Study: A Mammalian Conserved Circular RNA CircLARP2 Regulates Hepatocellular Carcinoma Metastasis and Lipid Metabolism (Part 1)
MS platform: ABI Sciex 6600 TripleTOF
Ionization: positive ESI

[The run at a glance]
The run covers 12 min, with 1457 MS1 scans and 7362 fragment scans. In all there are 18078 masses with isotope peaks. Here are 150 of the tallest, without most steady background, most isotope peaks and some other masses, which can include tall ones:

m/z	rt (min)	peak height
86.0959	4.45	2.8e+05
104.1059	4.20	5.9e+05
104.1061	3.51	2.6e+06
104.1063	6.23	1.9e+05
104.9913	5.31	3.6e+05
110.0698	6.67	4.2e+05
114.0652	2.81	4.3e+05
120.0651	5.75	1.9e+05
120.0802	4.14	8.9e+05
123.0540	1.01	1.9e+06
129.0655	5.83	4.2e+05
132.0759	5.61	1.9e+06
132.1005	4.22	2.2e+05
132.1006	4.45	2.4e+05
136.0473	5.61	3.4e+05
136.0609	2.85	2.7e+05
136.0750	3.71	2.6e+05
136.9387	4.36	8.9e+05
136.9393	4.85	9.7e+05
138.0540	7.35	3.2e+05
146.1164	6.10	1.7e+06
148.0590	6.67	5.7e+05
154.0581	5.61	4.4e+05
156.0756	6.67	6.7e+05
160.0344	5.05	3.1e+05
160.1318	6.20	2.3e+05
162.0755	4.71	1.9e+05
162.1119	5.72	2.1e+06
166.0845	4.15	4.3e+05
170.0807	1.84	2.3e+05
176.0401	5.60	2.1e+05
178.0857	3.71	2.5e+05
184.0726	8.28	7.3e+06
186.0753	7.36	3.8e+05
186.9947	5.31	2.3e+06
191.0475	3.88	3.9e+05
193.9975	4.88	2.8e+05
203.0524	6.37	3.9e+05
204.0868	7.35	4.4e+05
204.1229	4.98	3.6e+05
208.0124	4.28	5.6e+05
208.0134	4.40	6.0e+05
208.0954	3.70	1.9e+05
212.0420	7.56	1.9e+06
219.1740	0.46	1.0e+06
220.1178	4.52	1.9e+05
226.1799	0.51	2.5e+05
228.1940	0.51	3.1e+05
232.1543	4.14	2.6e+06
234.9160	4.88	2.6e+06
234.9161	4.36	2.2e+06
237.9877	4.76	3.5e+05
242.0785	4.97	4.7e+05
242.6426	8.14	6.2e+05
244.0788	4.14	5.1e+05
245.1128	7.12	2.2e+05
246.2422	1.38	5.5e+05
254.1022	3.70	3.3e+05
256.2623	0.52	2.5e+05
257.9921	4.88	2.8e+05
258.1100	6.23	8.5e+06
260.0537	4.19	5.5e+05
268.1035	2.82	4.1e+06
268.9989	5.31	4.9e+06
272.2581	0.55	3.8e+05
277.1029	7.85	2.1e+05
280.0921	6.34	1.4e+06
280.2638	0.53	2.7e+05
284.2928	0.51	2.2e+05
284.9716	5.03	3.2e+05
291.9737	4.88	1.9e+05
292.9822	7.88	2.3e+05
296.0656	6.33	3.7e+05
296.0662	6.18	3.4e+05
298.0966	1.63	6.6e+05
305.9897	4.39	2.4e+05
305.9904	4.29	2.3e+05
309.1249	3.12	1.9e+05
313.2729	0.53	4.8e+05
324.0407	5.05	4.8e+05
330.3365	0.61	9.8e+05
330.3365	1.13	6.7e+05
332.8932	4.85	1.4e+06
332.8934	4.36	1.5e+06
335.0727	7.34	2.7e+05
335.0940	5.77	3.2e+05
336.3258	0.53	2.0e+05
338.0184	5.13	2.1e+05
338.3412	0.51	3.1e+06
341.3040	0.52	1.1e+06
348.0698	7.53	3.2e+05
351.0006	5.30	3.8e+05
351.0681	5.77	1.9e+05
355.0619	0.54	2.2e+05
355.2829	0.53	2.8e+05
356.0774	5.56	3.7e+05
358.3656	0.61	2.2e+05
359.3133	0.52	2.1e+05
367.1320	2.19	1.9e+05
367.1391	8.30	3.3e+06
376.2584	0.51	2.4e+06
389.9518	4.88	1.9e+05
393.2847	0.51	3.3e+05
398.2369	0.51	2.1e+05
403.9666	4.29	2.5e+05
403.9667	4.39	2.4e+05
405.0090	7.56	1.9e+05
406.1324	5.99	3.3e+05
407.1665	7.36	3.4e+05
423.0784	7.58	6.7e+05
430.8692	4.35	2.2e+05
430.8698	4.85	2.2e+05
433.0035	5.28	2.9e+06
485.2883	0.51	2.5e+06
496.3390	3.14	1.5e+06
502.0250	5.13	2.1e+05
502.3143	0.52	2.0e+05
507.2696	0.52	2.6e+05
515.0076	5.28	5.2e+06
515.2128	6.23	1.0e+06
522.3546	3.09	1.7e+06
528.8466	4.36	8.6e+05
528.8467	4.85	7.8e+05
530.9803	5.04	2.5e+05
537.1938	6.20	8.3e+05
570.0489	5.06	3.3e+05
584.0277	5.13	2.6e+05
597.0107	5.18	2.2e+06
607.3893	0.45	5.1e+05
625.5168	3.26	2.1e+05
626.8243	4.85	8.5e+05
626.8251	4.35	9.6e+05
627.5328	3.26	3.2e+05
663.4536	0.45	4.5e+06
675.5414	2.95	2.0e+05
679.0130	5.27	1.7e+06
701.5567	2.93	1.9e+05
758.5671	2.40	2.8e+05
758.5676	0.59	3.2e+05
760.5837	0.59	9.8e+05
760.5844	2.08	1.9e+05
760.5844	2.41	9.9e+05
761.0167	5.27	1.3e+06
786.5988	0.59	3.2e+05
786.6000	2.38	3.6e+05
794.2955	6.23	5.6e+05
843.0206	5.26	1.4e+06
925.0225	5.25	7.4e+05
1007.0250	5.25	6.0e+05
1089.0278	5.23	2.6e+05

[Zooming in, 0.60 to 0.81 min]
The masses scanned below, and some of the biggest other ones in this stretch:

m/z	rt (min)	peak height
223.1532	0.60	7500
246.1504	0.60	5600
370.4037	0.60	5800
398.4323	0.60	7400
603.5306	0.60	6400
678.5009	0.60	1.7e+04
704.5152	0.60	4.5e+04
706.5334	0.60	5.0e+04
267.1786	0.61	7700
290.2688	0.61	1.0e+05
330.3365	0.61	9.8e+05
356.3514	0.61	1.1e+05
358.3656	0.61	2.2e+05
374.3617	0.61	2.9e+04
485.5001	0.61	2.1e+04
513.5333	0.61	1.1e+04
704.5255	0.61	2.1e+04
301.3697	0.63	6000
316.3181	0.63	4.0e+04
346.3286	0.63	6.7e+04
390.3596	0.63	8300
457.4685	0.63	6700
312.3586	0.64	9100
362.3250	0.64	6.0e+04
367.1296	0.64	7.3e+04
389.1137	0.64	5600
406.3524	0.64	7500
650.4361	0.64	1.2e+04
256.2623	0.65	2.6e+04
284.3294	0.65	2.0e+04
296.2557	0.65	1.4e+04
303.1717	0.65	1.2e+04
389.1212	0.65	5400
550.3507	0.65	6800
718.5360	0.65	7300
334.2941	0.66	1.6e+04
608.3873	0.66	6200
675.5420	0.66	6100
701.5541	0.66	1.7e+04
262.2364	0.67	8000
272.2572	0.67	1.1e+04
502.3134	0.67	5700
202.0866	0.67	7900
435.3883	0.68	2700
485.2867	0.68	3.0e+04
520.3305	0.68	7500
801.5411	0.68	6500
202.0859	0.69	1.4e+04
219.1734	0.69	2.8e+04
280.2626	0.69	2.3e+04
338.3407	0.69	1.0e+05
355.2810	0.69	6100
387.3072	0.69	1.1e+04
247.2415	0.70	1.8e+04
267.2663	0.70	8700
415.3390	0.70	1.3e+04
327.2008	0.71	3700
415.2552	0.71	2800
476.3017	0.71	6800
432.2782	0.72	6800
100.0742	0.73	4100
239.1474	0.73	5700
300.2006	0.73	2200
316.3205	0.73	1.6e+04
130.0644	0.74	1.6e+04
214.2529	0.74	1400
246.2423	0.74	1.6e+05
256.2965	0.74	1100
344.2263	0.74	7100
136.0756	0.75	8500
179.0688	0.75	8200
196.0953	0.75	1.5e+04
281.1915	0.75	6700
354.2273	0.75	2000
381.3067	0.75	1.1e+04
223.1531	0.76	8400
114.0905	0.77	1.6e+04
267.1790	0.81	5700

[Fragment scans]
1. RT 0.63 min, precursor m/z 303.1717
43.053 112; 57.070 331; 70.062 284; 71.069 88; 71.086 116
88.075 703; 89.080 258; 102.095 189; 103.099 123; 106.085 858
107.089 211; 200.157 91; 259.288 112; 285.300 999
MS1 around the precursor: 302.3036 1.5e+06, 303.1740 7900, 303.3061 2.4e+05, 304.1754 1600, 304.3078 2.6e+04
Low-mass fragments fit 106.085 C4H12NO2+, 103.099 C3H11N4+, 88.075 C4H10NO+, 71.086 C5H11+, 57.070 C4H9+, 43.053 C3H7+. The spectrum may be mixed.

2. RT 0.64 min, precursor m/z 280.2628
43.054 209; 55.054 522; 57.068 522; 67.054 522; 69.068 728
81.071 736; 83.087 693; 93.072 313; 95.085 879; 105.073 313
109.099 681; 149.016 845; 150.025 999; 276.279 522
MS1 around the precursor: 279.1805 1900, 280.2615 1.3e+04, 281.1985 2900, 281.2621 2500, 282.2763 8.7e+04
Ion formula C18H34NO+; adduct and structure open. This scan alone may not settle the call. Some main peaks are unassigned, so the spectrum may be mixed.

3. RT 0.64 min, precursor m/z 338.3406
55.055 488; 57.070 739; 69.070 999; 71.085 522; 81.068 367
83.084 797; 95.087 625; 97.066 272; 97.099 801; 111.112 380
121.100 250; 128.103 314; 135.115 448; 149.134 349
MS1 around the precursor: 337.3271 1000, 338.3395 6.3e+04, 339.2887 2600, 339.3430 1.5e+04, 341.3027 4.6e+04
Likely the lipid FA 22:1 amide (C22H43NO, [M+H]+). Estimated probability 0.84.
Assigned peaks: 135.115: C10H15+; 121.100: C9H13+; 97.066: C6H9O+; 95.087: C7H11+; 81.068: C6H9+; 71.085: C5H11+; 69.070: C5H9+; 57.070: C4H9+; 55.055: C4H7+

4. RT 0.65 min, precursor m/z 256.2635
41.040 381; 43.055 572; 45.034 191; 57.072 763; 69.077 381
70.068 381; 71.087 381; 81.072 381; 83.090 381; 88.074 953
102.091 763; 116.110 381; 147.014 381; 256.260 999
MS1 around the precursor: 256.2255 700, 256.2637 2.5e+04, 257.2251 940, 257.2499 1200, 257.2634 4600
Low-mass fragments fit 71.087 C5H11+, 45.034 C2H5O+, 43.055 C3H7+, 41.040 C3H5+.

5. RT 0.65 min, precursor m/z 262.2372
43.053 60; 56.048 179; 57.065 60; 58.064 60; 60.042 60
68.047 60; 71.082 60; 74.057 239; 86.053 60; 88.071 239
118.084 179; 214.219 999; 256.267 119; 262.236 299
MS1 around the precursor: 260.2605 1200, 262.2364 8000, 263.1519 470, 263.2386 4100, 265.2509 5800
Low-mass fragments fit 58.064 C3H8N+, 43.053 C3H7+.

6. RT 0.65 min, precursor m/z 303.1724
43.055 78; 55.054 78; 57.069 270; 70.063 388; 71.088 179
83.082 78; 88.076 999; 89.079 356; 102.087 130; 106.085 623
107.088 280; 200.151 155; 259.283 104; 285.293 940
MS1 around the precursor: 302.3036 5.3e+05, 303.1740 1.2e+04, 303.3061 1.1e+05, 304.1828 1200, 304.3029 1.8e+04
Low-mass fragments fit 106.085 C4H12NO2+, 88.076 C4H10NO+, 57.069 C4H9+, 55.054 C4H7+, 43.055 C3H7+. The spectrum may be mixed.

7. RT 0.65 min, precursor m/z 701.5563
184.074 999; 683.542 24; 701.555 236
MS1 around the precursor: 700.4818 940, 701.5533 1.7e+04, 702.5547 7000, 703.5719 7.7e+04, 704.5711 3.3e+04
Level 3: SM 34:2;O2 | C39H77N2O6P | [M+H]+. Only the total of carbons and double bonds is known.

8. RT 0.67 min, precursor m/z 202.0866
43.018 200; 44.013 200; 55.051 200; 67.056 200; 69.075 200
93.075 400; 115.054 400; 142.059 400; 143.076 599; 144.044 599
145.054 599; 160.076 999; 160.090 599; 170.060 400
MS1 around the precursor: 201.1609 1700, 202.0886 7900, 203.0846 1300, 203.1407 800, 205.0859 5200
Best ion formula, uncertain: C12H12NO2+. Some main peaks are unassigned, so the spectrum may be mixed.

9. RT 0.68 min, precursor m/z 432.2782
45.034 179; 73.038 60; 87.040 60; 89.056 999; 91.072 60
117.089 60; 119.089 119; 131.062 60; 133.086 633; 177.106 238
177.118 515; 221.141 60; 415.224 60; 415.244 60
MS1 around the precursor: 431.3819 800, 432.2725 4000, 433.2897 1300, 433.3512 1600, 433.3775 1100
Ion formula C18H42NO10+; adduct and structure open. This scan alone may not settle the call. Some main peaks are unassigned, so the spectrum may be mixed.

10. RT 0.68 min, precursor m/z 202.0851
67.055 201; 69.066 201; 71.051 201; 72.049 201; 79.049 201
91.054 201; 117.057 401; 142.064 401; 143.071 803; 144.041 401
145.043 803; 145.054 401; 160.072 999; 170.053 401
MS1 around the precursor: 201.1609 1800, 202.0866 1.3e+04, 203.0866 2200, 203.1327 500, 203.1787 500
Best ion formula, uncertain: C12H12NO2+. This scan alone may not settle the call. Some main peaks are unassigned, so the spectrum may be mixed.

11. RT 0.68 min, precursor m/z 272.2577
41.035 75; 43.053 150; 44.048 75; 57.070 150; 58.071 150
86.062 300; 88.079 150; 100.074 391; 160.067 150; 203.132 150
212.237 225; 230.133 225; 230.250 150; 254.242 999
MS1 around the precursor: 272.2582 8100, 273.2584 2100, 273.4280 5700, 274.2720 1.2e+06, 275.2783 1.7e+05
Ion formula C16H34NO2+; adduct and structure open. Some main peaks are unassigned, so the spectrum may be mixed.

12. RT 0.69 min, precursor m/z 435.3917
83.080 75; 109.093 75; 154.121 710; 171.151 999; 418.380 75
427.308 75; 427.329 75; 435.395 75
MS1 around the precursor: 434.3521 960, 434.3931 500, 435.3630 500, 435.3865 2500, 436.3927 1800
Best ion formula, uncertain: C27H51N2O2+. This scan alone may not settle the call. Estimated probability 0.71.
Assigned peaks: 435.395: C27H51N2O2+ (precursor); 171.151: C9H19N2O+; 154.121: C9H16NO+

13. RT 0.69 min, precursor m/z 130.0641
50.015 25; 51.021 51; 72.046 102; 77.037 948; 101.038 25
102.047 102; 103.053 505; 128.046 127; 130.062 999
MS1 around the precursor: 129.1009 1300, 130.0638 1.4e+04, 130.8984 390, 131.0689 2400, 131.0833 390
Losses from the precursor: HCN to 103.053. Formula candidates: C9H8N+ 0.90. If C9H8N+: fragment formulas: 103.053 C8H7+, 77.037 C6H5+, 51.021 C4H3+.

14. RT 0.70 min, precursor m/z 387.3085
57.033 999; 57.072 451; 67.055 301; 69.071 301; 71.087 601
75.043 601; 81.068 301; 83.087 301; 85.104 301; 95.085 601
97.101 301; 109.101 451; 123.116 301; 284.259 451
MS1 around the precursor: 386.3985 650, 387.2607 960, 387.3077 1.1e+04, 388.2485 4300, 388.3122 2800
Ion C22H43O5+, likely [M+H]+ of C22H42O5; structure open. Estimated probability 0.82.
Assigned peaks: 123.116: C9H15+; 109.101: C8H13+; 97.101: C7H13+; 95.085: C7H11+; 81.068: C6H9+; 75.043: C3H7O2+; 71.087: C5H11+; 69.071: C5H9+; 67.055: C5H7+; 57.033: C3H5O+

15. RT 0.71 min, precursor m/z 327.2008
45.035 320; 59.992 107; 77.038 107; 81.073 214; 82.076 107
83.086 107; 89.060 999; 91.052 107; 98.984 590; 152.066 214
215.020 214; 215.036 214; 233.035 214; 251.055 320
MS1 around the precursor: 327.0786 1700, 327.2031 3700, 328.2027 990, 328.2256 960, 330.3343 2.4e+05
[M+H]+ of C14H30O8; a weak lead is heptaethylene glycol, OCCOCCOCCOCCOCCOCCOCCO or something close to it. Some main peaks are unassigned, so the spectrum may be mixed. The spectrum may be mixed.

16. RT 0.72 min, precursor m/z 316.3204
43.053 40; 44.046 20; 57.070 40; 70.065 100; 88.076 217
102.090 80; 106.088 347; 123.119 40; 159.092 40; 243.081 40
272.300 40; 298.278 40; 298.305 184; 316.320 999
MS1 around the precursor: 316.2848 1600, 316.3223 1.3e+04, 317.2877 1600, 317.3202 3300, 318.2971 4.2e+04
Best ion formula, uncertain: C19H42NO2+. This scan alone may not settle the call.

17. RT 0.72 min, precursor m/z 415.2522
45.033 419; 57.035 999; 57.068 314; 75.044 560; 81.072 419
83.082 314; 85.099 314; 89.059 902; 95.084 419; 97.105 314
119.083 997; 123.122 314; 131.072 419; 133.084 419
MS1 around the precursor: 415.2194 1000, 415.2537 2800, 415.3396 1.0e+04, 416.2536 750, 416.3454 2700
Best ion formula, uncertain: C18H39O10+. This ion alone may not settle the call. Some main peaks are unassigned, so the spectrum may be mixed. The spectrum may be mixed.

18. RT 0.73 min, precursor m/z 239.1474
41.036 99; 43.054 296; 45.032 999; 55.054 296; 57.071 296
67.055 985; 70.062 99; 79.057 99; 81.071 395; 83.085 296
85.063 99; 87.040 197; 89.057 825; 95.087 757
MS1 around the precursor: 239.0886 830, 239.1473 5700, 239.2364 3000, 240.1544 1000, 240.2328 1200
Best ion formula, uncertain: C10H23O6+. Estimated probability 0.63.
Assigned peaks: 95.087: C7H11+; 83.085: C6H11+; 81.071: C6H9+; 67.055: C5H7+; 57.071: C4H9+ (C6H14O6 lost); 55.054: C4H7+; 45.032: C2H5O+ (C8H18O5 lost); 43.054: C3H7+ (C7H16O6 lost)
Ranked candidates for C10H22O6 [M+H]+: 0.18 pentaethylene glycol, OCCOCCOCCOCCOCCO; 0.82 not listed

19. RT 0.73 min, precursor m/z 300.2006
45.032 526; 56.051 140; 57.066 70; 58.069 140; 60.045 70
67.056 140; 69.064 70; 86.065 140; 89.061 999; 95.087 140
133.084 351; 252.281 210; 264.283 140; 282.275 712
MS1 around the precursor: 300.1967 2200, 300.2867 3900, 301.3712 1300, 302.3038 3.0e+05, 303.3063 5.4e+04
Best ion formula, uncertain: C12H30NO7+. This scan alone may not settle the call. Some main peaks are unassigned, so the spectrum may be mixed.

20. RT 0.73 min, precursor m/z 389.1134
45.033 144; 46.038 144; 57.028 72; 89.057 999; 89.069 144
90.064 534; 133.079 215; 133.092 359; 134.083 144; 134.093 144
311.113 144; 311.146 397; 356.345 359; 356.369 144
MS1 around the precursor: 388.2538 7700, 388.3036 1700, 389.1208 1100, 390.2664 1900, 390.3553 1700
Best ion formula, uncertain: C17H22N2NaO5S+. This ion alone may not settle the call.

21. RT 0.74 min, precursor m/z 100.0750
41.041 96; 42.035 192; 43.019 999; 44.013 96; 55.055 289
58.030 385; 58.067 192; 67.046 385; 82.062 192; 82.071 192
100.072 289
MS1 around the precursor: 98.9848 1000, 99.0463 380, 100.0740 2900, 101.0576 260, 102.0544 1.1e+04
Ion C5H10NO+, likely [M+H]+ of C5H9NO; structure open. Estimated probability 0.92. Class: Organooxygen compounds.
Assigned peaks: 58.067: C3H8N+ (C2H2O lost); 58.030: C2H4NO+ (C3H6 lost); 55.055: C4H7+ (CH3NO lost); 44.013: CH2NO+ (C4H8 lost); 43.019: C2H3O+ (C3H7N lost); 42.035: C2H4N+ (C3H6O lost)
Ranked candidates for C5H9NO [M+H]+: 0.12 4-methyliminobutan-2-one, CN=CCC(C)=O; 0.11 4-iminopentan-2-one, CC(=N)CC(C)=O; 0.77 not listed

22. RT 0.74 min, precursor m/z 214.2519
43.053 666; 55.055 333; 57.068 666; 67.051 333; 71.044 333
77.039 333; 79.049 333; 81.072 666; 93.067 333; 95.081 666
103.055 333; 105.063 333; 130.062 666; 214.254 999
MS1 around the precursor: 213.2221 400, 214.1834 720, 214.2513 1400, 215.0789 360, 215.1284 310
Best ion formula, uncertain: C14H32N+. This spectrum alone may not be enough to confirm it. Some main peaks are unassigned, so the spectrum may be mixed. The spectrum may be mixed.

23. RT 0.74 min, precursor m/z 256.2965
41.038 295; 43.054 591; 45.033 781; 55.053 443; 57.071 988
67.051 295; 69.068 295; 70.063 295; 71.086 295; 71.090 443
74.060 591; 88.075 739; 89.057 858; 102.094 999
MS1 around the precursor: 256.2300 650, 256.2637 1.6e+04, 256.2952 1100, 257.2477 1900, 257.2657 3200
Low-mass fragments fit 55.053 C4H7+, 45.033 C2H5O+, 43.054 C3H7+, 41.038 C3H5+. The spectrum may be mixed.

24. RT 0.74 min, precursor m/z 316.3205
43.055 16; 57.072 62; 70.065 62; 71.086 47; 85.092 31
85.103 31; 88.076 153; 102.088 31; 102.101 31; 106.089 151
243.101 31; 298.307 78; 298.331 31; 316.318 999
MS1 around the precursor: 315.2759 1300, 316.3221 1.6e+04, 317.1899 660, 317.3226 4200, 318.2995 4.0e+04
Best ion formula, uncertain: C19H42NO2+. This scan alone may not settle the call.

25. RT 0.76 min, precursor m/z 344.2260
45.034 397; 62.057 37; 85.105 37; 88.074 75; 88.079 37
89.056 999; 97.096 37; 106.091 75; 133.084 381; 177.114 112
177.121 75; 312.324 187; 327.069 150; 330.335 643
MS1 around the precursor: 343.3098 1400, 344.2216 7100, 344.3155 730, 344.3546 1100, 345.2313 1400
Ion formula C14H34NO8+; adduct and structure open. This scan alone may not settle the call. Some main peaks are unassigned, so the spectrum may be mixed.

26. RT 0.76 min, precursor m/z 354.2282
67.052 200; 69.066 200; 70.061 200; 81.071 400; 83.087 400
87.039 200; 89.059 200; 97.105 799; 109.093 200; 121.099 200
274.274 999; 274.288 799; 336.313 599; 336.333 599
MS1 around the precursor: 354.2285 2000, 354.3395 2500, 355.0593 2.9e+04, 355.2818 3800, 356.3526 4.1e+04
Losses from the precursor: SO3 to 274.274. Low-mass fragments fit 89.059 C4H9O2+, 81.071 C6H9+. The spectrum may be mixed.

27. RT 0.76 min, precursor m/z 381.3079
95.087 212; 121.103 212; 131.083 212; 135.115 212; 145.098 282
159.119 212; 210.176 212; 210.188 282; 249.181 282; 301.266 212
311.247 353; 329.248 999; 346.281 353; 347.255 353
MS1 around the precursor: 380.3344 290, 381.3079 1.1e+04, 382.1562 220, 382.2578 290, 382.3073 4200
Low-mass fragments fit 95.087 C7H11+.

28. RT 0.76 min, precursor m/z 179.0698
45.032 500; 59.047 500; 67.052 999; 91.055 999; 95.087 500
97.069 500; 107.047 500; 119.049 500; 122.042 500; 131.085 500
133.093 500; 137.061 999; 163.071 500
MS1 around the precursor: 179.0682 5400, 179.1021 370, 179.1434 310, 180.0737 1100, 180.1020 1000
Ion formula C10H11O3+; adduct and structure open. This ion alone may not settle the call.

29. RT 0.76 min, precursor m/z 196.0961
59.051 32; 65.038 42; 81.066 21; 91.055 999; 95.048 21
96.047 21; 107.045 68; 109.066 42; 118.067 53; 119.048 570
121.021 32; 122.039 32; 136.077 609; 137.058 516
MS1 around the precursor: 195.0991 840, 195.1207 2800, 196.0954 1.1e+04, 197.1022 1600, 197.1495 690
Best ion formula, uncertain: C10H14NO3+. This spectrum alone may not be enough to confirm it. Estimated probability 0.70.
Assigned peaks: 119.048: C8H7O+ (C2H7NO2 lost); 109.066: C7H9O+ (C3H5NO2 lost); 91.055: C7H7+ (C3H7NO3 lost); 65.038: C5H5+ (C5H9NO3 lost)

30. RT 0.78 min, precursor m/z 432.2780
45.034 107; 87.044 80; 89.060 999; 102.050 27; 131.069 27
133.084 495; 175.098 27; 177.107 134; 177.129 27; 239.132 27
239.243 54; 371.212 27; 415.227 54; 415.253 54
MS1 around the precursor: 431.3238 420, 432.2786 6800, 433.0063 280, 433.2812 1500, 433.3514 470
[M+NH4]+ of C18H38O10, probably Nonaethylene glycol, OCCOCCOCCOCCOCCOCCOCCOCCOCCO. Estimated probability 0.86. Class: Organooxygen compounds.
Assigned peaks: 415.253: C18H39O10+ (NH3 lost); 133.084: C6H13O3+; 89.060: C4H9O2+; 87.044: C4H7O2+; 45.034: C2H5O+
Ranked candidates for C18H38O10 [M+NH4]+: 0.86 Nonaethylene glycol, OCCOCCOCCOCCOCCOCCOCCOCCOCCO; 0.14 not listed

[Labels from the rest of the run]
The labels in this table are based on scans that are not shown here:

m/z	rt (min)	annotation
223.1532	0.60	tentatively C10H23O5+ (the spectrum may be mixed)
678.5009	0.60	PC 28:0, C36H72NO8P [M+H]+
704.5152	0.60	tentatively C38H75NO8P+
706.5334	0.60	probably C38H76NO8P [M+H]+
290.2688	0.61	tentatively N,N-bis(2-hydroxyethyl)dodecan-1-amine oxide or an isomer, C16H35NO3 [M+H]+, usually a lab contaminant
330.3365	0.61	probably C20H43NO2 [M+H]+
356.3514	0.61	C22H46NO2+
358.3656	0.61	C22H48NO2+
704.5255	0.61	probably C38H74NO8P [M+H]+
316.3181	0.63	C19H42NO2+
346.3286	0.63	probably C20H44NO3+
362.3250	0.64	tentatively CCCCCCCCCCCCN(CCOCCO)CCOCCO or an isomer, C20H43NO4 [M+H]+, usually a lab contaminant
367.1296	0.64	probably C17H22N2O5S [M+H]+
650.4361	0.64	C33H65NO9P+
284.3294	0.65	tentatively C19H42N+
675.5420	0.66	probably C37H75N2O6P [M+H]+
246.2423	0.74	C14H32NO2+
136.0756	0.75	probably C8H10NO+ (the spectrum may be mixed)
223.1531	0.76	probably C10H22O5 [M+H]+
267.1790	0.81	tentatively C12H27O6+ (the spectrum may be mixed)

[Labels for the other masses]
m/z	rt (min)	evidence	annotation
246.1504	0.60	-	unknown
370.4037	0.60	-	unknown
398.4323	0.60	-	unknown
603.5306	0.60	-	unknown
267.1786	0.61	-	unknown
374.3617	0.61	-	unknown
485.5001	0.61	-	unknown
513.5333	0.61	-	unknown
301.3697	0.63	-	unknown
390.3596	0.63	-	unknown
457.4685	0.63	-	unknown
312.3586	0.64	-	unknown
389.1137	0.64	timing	probably [M+Na]+ of the molecule that gives 367.1296 (C17H22N2O5S)
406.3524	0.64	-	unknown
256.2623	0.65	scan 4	unknown
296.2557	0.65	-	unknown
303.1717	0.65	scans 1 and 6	unknown
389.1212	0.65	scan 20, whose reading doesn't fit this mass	unknown
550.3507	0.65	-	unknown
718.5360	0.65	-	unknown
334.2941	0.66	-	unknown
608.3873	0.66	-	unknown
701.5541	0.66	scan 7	SM 34:2;O2, C39H77N2O6P [M+H]+
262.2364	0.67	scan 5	unknown
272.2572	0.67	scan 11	probably C16H34NO2+ (the spectrum may be mixed)
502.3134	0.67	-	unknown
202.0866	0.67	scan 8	tentatively C12H12NO2+ (the spectrum may be mixed)
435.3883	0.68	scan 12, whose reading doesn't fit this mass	unknown
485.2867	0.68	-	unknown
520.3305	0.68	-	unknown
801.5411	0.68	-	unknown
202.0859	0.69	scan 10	tentatively C12H12NO2+ (the spectrum may be mixed)
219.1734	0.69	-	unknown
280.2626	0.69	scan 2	probably C18H34NO+ (the spectrum may be mixed)
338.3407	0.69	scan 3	likely FA 22:1 amide, C22H43NO [M+H]+, usually a lab contaminant
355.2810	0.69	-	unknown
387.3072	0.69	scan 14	probably C22H42O5 [M+H]+
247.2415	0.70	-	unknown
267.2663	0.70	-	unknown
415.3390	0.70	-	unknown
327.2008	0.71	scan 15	tentatively heptaethylene glycol or an isomer, C14H30O8 [M+H]+ (the spectrum may be mixed), usually a lab contaminant
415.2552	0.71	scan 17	tentatively C18H39O10+ (the spectrum may be mixed)
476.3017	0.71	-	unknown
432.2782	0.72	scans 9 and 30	likely Nonaethylene glycol, C18H38O10 [M+NH4]+, usually a lab contaminant
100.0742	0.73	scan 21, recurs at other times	probably C5H9NO [M+H]+ (perhaps background, or a peak's tail)
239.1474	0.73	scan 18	tentatively C10H23O6+
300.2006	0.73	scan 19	tentatively C12H30NO7+ (the spectrum may be mixed)
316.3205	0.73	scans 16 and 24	tentatively C19H42NO2+
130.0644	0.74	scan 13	unknown
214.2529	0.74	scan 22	tentatively C14H32N+ (the spectrum may be mixed)
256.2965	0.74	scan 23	unknown
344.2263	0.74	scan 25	probably C14H34NO8+ (the spectrum may be mixed)
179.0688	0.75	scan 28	probably C10H11O3+
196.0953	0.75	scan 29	tentatively C10H14NO3+
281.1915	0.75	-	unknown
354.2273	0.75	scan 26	unknown
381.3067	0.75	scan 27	unknown
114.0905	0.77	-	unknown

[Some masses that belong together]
- At 0.64 min, 2 masses probably come from one molecule, C17H22N2O5S: 367.1296 [M+H]+ and 389.1137 [M+Na]+.